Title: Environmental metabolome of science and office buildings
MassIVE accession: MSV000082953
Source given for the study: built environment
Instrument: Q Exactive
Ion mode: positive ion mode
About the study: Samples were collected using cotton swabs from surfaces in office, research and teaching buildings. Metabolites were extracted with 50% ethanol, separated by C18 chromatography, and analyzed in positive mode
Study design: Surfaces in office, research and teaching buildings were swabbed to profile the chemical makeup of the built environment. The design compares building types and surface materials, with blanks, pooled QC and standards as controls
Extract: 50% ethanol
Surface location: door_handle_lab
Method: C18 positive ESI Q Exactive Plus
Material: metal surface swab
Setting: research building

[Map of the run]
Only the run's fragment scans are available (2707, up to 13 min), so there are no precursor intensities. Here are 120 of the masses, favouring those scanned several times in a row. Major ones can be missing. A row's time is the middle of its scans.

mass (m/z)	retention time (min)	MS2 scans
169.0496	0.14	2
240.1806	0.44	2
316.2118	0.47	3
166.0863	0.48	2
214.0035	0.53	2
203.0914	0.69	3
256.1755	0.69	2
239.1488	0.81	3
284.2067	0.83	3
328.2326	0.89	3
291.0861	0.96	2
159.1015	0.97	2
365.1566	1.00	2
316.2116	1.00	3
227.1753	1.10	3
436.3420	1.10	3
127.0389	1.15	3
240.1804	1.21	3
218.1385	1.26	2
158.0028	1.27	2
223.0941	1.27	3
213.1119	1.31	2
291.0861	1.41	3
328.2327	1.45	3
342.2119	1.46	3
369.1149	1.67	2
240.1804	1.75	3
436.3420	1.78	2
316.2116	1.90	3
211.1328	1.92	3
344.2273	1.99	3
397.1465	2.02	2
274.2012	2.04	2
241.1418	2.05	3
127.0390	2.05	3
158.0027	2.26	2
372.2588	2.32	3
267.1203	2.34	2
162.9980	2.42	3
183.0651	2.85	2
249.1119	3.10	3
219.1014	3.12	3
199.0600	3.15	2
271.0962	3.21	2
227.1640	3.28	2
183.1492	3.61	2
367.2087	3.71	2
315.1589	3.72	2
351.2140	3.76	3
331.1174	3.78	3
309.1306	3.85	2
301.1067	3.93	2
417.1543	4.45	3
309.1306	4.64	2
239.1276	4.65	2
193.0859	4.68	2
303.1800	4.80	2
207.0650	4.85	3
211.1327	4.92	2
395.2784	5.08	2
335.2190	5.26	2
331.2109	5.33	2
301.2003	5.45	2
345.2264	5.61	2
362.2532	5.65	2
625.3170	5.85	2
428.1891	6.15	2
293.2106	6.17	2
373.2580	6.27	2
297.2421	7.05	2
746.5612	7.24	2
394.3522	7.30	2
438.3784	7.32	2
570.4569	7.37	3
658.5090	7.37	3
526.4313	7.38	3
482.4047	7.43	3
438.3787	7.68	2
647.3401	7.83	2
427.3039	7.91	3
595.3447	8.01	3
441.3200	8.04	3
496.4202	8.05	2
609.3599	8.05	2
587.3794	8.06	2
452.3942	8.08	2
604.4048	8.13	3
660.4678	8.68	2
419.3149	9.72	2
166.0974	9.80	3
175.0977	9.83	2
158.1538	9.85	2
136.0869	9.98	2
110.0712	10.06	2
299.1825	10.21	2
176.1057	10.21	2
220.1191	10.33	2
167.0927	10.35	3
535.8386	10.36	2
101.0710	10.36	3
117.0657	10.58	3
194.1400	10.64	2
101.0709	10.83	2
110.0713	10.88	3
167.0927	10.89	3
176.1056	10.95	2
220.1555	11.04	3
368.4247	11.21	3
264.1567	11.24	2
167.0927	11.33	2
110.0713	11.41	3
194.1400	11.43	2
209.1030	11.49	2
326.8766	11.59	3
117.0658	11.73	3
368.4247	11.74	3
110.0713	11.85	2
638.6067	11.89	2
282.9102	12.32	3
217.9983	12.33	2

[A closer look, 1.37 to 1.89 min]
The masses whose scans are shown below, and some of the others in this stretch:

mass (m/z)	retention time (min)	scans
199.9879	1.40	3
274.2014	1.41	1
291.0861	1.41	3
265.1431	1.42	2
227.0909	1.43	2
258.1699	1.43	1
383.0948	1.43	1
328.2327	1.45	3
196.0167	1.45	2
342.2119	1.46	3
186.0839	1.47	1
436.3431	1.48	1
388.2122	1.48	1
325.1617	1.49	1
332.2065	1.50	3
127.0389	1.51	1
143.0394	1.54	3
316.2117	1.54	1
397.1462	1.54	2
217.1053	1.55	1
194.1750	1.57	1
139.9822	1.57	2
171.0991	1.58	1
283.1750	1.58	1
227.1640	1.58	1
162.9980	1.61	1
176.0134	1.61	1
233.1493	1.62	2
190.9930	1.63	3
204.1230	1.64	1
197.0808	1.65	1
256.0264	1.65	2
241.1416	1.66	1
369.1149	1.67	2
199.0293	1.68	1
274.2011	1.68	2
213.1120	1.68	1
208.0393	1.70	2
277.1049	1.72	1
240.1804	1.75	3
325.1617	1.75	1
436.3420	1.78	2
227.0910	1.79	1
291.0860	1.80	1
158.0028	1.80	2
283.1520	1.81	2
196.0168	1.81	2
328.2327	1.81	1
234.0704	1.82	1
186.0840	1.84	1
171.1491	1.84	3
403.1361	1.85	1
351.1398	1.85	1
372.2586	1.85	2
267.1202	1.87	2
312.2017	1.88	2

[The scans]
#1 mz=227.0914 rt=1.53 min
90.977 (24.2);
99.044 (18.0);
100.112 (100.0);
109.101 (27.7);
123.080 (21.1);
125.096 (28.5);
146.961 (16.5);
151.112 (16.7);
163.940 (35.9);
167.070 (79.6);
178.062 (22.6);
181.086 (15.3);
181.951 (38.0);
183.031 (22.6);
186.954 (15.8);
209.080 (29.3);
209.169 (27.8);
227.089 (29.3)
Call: C11H15O5+; most likely C11H14O5 as [M+H]+. No structure assigned.
Annotated peaks:
99.044 = C5H7O2+ (loss of C6H8O3)
109.101 = C8H13+ (loss of C3H2O5)
123.080 = C8H11O+ (loss of C3H4O4)
125.096 = C8H13O+ (loss of C3H2O4)
167.070 = C9H11O3+ (loss of C2H4O2)
178.062 = C10H10O3+•
181.086 = C10H13O3+ (loss of CH2O2)
209.080 = C11H13O4+ (loss of H2O)
227.089 = precursor

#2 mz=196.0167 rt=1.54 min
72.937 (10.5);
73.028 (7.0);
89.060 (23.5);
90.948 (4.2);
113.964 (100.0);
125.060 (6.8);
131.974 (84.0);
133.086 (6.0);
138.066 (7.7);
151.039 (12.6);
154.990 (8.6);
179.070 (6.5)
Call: Probably not a sample metabolite as such: iron adduct ion, FeC6H10N3O+.

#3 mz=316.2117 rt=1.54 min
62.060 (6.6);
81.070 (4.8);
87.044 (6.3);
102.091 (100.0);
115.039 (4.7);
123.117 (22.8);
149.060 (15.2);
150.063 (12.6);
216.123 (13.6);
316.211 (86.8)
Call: C16H30NO5+; most likely C16H29NO5 as [M+H]+. No structure assigned. Likely class: Fatty Acyls.
Chance of each structure for C16H29NO5 [M+H]+:
COC(=O)CCC(=O)OCCN1C(C)(C)CC(O)CC1(C)C (19%)
COC(=O)CCC(=O)OC1CC(C)(C)N(CCO)C(C)(C)C1 (in silico) (6%)
not listed (75%)
Annotated peaks:
62.060 = C2H8NO+
81.070 = C6H9+
87.044 = C4H7O2+
102.091 = C5H12NO+
115.039 = C5H7O3+
123.117 = C9H15+ (loss of C7H15NO5)
149.060 = C9H9O2+
216.123 = C10H18NO4+ (loss of C6H12O)
316.211 = precursor

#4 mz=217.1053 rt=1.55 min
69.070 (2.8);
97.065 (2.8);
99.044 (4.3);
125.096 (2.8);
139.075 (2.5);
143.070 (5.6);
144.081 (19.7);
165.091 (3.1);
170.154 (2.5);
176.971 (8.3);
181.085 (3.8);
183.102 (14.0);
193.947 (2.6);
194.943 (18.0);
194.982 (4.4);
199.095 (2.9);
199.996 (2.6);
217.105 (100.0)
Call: Losses from the precursor: H2O to 199.095, 2 H2O to 181.085. Low-mass fragments fit 143.070 C7H11O3+, 139.075 C8H11O2+, 125.096 C8H13O+, 99.044 C5H7O2+, 97.065 C6H9O+, 69.070 C5H9+. No formula scored well. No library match.

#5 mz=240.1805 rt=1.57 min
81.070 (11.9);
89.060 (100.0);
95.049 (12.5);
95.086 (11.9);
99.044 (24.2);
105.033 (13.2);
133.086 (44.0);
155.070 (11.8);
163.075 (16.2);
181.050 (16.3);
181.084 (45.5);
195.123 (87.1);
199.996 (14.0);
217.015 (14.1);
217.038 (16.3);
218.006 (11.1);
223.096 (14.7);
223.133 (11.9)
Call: C10H26NO5+; most likely C10H22O5 as [M+NH4]+. No structure assigned. This scan alone may not settle the call.
Annotated peaks:
81.070 = C6H9+
89.060 = C4H9O2+
95.049 = C6H7O+
95.086 = C7H11+
99.044 = C5H7O2+
195.123 = C8H19O5+ (loss of C2H7N)

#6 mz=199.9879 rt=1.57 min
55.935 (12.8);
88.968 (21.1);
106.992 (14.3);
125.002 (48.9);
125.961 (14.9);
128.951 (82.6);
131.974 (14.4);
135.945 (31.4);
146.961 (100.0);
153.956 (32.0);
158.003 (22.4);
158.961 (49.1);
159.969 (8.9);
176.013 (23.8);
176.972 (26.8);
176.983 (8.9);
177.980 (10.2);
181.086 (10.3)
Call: Probably not a sample metabolite as such: iron adduct ion, FeC5H8N2O3+.

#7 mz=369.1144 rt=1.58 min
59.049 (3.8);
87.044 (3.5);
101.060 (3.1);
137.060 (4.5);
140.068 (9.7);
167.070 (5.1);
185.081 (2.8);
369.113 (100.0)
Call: Best ion formula, uncertain: C15H22NaO9+. This scan alone may not settle the call.
Chance of each structure for C15H22O9 [M+Na]+:
aucubin, OCC1=CC(O)C2C=COC(OC3OC(CO)C(O)C(O)C3O)C12 (22%)
not listed (78%)
Annotated peaks:
59.049 = C3H7O+
87.044 = C4H7O2+
101.060 = C5H9O2+
137.060 = C8H9O2+
167.070 = C9H11O3+
185.081 = C9H13O4+ (loss of C6H9NaO5)
369.113 = precursor

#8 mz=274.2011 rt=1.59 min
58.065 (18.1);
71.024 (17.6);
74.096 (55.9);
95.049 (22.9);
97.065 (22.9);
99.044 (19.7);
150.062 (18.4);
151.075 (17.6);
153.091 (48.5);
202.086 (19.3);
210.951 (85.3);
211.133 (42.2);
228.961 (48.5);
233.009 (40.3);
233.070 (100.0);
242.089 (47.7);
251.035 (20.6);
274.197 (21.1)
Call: Best ion formula, uncertain: C14H28NO4+. Much of the strong signal is not assigned to this ion.

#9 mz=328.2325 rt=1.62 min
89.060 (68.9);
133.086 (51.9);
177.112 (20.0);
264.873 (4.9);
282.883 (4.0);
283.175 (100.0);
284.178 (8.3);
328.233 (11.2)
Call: [M+NH4]+ of C14H30O7; best candidate, uncertain: CCOCCOCCOCCOCCOCCOCCO.
Chance of each structure for C14H30O7 [M+NH4]+:
CCOCCOCCOCCOCCOCCOCCO (62%)
not listed (38%)
Annotated peaks:
89.060 = C4H9O2+
133.086 = C6H13O3+
177.112 = C8H17O4+
283.175 = C12H27O7+ (loss of C2H7N)
328.233 = precursor

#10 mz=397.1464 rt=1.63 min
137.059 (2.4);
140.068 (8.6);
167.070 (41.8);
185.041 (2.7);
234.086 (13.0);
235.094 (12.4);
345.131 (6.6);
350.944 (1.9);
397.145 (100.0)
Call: [M+Na]+ of C17H26O9; a weak lead is Dihydrosyringin, COc1cc(CCCO)cc(OC)c1OC1OC(CO)C(O)C(O)C1O or something close to it.
Chance of each structure for C17H26O9 [M+Na]+:
Dihydrosyringin, COc1cc(CCCO)cc(OC)c1OC1OC(CO)C(O)C(O)C1O (41%)
not listed (59%)
Annotated peaks:
137.059 = C8H9O2+
167.070 = C9H11O3+
185.041 = C6H10NaO5+
234.086 = C11H15NaO4+•
235.094 = C11H16NaO4+ (loss of C6H10O5)
397.145 = precursor

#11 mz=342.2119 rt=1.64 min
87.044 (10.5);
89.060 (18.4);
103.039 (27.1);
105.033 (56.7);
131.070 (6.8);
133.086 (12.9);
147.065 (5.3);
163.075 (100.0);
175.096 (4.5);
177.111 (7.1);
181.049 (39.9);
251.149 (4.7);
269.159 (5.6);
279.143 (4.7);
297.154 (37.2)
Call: C14H32NO8+; most likely C14H28O8 as [M+NH4]+. No structure assigned.
Chance of each structure for C14H28O8 [M+NH4]+:
CCOC(=O)COCCOCCOCCOCCOCCO (12%)
not listed (88%)
Annotated peaks:
87.044 = C4H7O2+
89.060 = C4H9O2+
103.039 = C4H7O3+
105.033 = C7H5O+
131.070 = C6H11O3+
133.086 = C6H13O3+
147.065 = C6H11O4+
163.075 = C10H11O2+
175.096 = C8H15O4+
177.111 = C8H17O4+ (loss of C6H15NO4)
181.049 = C9H9O4+
251.149 = C11H23O6+ (loss of C3H9NO2)
269.159 = C11H25O7+ (loss of C3H7NO)
279.143 = C12H23O7+
297.154 = C12H25O8+ (loss of C2H7N)

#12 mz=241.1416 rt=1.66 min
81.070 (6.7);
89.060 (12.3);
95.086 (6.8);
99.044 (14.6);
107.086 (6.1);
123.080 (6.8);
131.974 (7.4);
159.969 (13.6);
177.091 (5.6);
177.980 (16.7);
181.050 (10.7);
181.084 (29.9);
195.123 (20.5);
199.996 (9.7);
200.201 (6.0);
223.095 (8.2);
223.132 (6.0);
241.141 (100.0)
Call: Best ion formula, uncertain: C11H22NaO4+. Possibly formed in the source.
Annotated peaks:
81.070 = C6H9+
89.060 = C4H9O2+ (loss of C7H13NaO2)
95.086 = C7H11+
99.044 = C5H7O2+
107.086 = C8H11+
123.080 = C8H11O+
181.084 = C8H14NaO3+ (loss of C3H8O)
241.141 = precursor

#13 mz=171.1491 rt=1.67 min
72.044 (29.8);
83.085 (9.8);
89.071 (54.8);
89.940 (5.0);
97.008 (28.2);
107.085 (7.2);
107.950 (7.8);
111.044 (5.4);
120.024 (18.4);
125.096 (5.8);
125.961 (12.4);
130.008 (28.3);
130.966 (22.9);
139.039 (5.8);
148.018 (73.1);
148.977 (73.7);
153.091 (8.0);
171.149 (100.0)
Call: Best ion formula, uncertain: C9H19N2O+. This scan alone may not settle the call. Much of the strong signal is not assigned to this ion.

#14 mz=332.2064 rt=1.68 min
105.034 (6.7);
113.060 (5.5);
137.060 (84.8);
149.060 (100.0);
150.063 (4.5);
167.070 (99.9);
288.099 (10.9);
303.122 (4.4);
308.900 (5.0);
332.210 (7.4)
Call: C16H30NO6+; most likely C16H26O6 as [M+NH4]+. No structure assigned. This scan alone may not settle the call.
Annotated peaks:
105.034 = C7H5O+
113.060 = C6H9O2+
137.060 = C8H9O2+
149.060 = C9H9O2+
167.070 = C9H11O3+
332.210 = precursor

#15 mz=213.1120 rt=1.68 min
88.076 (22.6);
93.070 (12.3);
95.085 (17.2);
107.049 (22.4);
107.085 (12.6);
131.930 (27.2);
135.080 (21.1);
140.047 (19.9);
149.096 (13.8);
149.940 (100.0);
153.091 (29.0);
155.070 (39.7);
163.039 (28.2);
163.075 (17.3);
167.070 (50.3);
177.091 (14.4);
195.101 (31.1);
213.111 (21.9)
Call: C11H17O4+; most likely C11H16O4 as [M+H]+. No structure assigned.
Annotated peaks:
93.070 = C7H9+ (loss of C4H8O4)
95.085 = C7H11+ (loss of C4H6O4)
107.049 = C7H7O+ (loss of C4H10O3)
107.085 = C8H11+ (loss of C3H6O4)
135.080 = C9H11O+ (loss of C2H6O3)
140.047 = C7H8O3+•
149.096 = C10H13O+ (loss of CH2O2 + H2O)
153.091 = C9H13O2+ (loss of C2H4O2)
155.070 = C8H11O3+ (loss of C3H6O)
163.075 = C10H11O2+
167.070 = C9H11O3+ (loss of C2H6O)
177.091 = C11H13O2+ (loss of 2 H2O)
195.101 = C11H15O3+ (loss of H2O)
213.111 = precursor

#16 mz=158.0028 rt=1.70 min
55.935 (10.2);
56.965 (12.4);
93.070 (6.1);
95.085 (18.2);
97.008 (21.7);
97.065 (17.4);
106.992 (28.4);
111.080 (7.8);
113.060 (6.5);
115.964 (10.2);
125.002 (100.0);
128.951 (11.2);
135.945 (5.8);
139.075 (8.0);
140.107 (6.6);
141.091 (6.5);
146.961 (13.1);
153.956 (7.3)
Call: No formula scored well. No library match.

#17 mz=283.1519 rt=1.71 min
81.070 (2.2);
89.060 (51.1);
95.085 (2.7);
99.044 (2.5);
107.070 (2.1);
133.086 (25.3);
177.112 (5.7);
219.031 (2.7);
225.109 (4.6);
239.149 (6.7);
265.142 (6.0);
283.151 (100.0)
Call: Losses from the precursor: H2O to 265.142. Low-mass fragments fit 133.086 C6H13O3+, 95.085 C7H11+, 89.060 C4H9O2+. Commonly read as 133.086 (polyethylene glycol unit), 89.060 (polyethylene glycol unit), though other structures fit. Ranked ion formulas (unconfirmed): C13H24NaO5+, score 0.22. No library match.

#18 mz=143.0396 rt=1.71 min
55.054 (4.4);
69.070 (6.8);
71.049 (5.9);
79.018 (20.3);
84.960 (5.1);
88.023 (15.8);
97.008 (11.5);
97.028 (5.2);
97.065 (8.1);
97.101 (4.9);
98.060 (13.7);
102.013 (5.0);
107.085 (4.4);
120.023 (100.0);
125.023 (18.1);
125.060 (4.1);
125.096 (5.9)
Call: Low-mass fragments fit 98.060 C5H8NO+, 97.065 C6H9O+, 71.049 C4H7O+, 69.070 C5H9+. No formula scored well. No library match.

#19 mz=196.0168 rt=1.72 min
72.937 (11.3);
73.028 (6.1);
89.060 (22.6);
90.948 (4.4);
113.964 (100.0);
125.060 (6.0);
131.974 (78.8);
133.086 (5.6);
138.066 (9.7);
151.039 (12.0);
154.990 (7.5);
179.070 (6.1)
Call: Probably not a sample metabolite as such: iron adduct ion, FeC6H10N3O+.

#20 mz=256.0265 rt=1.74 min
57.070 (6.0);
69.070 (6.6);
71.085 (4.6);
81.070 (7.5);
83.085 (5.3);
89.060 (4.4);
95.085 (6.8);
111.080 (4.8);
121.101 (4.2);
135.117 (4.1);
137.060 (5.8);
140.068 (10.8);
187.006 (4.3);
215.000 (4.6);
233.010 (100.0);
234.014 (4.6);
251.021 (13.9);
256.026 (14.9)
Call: Probably not a sample metabolite as such: iron adduct ion, FeC9H14NO4+. This scan alone may not settle the call.

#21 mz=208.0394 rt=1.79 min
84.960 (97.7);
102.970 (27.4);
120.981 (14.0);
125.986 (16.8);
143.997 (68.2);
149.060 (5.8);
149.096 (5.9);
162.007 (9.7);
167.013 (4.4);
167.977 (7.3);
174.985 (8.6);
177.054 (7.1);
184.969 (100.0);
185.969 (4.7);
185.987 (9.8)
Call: Probably not a sample metabolite as such: calcium adduct ion, CaC7H10N3O2+.

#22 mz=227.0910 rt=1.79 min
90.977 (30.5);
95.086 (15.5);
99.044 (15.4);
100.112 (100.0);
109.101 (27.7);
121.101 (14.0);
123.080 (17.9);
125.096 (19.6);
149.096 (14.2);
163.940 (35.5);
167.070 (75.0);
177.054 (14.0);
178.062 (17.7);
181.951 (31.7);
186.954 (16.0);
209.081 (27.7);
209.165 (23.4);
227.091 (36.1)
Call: C11H15O5+; most likely C11H14O5 as [M+H]+. No structure assigned.
Annotated peaks:
95.086 = C7H11+ (loss of C4H4O5)
99.044 = C5H7O2+ (loss of C6H8O3)
109.101 = C8H13+ (loss of C3H2O5)
121.101 = C9H13+ (loss of C2H2O5)
123.080 = C8H11O+ (loss of C3H4O4)
125.096 = C8H13O+ (loss of C3H2O4)
149.096 = C10H13O+ (loss of CH2O4)
167.070 = C9H11O3+ (loss of C2H4O2)
177.054 = C10H9O3+
178.062 = C10H10O3+•
209.081 = C11H13O4+ (loss of H2O)
227.091 = precursor

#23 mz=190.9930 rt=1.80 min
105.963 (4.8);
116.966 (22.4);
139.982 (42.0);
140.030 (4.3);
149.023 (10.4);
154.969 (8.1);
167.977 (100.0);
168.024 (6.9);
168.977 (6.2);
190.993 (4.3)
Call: Likely inorganic or metal-containing ion.

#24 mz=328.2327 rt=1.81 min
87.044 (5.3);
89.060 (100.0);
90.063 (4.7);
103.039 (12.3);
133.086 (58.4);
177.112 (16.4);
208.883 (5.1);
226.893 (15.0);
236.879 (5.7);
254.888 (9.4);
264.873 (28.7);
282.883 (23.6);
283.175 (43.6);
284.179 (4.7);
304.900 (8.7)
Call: [M+NH4]+ of C14H30O7; best candidate, uncertain: CCOCCOCCOCCOCCOCCOCCO.
Chance of each structure for C14H30O7 [M+NH4]+:
CCOCCOCCOCCOCCOCCOCCO (58%)
not listed (42%)
Annotated peaks:
87.044 = C4H7O2+
89.060 = C4H9O2+
103.039 = C4H7O3+
133.086 = C6H13O3+
177.112 = C8H17O4+
283.175 = C12H27O7+ (loss of C2H7N)

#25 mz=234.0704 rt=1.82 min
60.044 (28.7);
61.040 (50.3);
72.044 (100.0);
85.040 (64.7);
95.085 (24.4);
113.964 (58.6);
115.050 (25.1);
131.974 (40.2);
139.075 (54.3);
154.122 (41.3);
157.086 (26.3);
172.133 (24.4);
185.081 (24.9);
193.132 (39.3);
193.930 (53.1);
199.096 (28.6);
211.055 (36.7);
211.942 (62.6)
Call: Low-mass fragments fit 115.050 C4H7N2O2+, 85.040 C3H5N2O+, 72.044 C3H6NO+, 60.044 C2H6NO+. No formula scored well. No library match.

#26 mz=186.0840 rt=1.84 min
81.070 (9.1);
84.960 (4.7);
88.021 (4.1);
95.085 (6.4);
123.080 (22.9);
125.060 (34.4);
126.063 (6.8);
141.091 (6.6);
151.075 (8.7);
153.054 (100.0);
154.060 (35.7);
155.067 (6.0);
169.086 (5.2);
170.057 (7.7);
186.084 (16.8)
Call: C9H13O4+; most likely C9H12O4 as [M+H]+. No structure assigned. What was isolated is the M+1 isotope of that ion.

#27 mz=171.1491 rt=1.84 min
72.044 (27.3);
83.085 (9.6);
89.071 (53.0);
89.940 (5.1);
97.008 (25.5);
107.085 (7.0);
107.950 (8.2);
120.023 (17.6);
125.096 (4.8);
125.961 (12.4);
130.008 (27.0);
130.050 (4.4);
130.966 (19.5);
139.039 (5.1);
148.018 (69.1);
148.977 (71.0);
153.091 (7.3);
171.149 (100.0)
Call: Composition C9H19N2O+; not identified further. This scan alone may not settle the call. Much of the strong signal is not assigned to this ion.

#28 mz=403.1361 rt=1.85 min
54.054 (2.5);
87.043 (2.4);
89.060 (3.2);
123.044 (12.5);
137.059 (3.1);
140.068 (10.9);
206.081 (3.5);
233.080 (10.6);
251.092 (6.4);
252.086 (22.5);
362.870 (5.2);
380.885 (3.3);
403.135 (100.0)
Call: Best ion formula, uncertain: C19H24NaO8+. This scan alone may not settle the call.

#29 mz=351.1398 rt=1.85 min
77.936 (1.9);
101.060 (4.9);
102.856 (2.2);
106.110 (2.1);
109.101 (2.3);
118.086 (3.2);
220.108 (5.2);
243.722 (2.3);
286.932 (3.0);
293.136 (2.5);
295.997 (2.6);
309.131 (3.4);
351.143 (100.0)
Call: Best ion formula, uncertain: C16H24NaO7+. This scan alone may not settle the call.
Annotated peaks:
101.060 = C5H9O2+
109.101 = C8H13+
293.136 = C14H22NaO5+ (loss of C2H2O2)
309.131 = C14H22NaO6+ (loss of C2H2O)
351.143 = precursor

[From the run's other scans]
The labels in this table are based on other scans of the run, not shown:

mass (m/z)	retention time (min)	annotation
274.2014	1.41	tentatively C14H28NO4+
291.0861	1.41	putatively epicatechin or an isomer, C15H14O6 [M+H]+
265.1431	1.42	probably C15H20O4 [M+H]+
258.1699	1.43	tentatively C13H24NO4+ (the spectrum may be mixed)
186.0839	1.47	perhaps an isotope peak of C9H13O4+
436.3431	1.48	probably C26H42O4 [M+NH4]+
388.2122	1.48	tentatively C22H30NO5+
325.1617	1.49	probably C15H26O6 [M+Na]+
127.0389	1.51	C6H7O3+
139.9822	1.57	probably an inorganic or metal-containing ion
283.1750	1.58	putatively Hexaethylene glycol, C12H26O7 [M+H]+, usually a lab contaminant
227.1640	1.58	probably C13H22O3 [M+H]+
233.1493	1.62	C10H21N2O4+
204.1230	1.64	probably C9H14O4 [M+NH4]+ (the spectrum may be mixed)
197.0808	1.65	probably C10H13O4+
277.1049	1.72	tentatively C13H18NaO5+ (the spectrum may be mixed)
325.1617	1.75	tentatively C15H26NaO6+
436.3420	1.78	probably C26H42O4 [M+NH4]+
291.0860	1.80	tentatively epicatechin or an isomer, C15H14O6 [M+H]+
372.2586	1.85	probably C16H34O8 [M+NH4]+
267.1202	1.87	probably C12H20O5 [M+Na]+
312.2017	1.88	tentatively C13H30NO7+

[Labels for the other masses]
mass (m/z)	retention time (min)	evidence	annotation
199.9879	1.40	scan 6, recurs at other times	probably an iron adduct ion (perhaps background, or a peak's tail)
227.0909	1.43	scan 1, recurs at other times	probably C11H14O5 [M+H]+ (perhaps background, or a peak's tail)
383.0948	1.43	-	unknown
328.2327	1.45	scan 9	tentatively CCOCCOCCOCCOCCOCCOCCO, C14H30O7 [M+NH4]+, usually a lab contaminant
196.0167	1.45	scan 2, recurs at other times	probably an iron adduct ion (perhaps background, or a peak's tail)
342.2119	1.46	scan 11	probably C14H28O8 [M+NH4]+
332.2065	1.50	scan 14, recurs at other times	probably C16H26O6 [M+NH4]+ (perhaps background, or a peak's tail)
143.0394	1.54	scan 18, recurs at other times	unknown (perhaps background, or a peak's tail)
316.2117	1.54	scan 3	probably C16H29NO5 [M+H]+
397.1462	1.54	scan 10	tentatively Dihydrosyringin or an isomer, C17H26O9 [M+Na]+
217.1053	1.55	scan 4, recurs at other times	unknown (perhaps background, or a peak's tail)
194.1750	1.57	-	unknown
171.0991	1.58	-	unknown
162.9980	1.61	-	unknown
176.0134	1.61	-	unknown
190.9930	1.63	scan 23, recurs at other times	probably an inorganic or metal-containing ion (perhaps background, or a peak's tail)
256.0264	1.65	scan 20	probably an iron adduct ion
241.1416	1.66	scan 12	tentatively C11H22NaO4+
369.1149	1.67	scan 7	tentatively C15H22NaO9+
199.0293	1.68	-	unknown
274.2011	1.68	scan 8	tentatively C14H28NO4+ (the spectrum may be mixed)
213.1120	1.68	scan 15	probably C11H16O4 [M+H]+
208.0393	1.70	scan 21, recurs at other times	probably a calcium adduct ion (perhaps background, or a peak's tail)
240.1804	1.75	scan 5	probably C10H22O5 [M+NH4]+
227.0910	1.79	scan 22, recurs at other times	probably C11H14O5 [M+H]+ (perhaps background, or a peak's tail)
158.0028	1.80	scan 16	unknown
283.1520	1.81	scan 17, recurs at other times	unknown (perhaps background, or a peak's tail)
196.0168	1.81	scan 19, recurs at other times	probably an iron adduct ion (perhaps background, or a peak's tail)
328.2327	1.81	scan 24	tentatively CCOCCOCCOCCOCCOCCOCCO, C14H30O7 [M+NH4]+, usually a lab contaminant
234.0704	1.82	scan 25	unknown
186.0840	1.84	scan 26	perhaps an isotope peak of C9H13O4+
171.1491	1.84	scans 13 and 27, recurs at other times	tentatively C9H19N2O+ (the spectrum may be mixed) (perhaps background, or a peak's tail)
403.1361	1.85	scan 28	tentatively C19H24NaO8+
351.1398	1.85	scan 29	tentatively C16H24NaO7+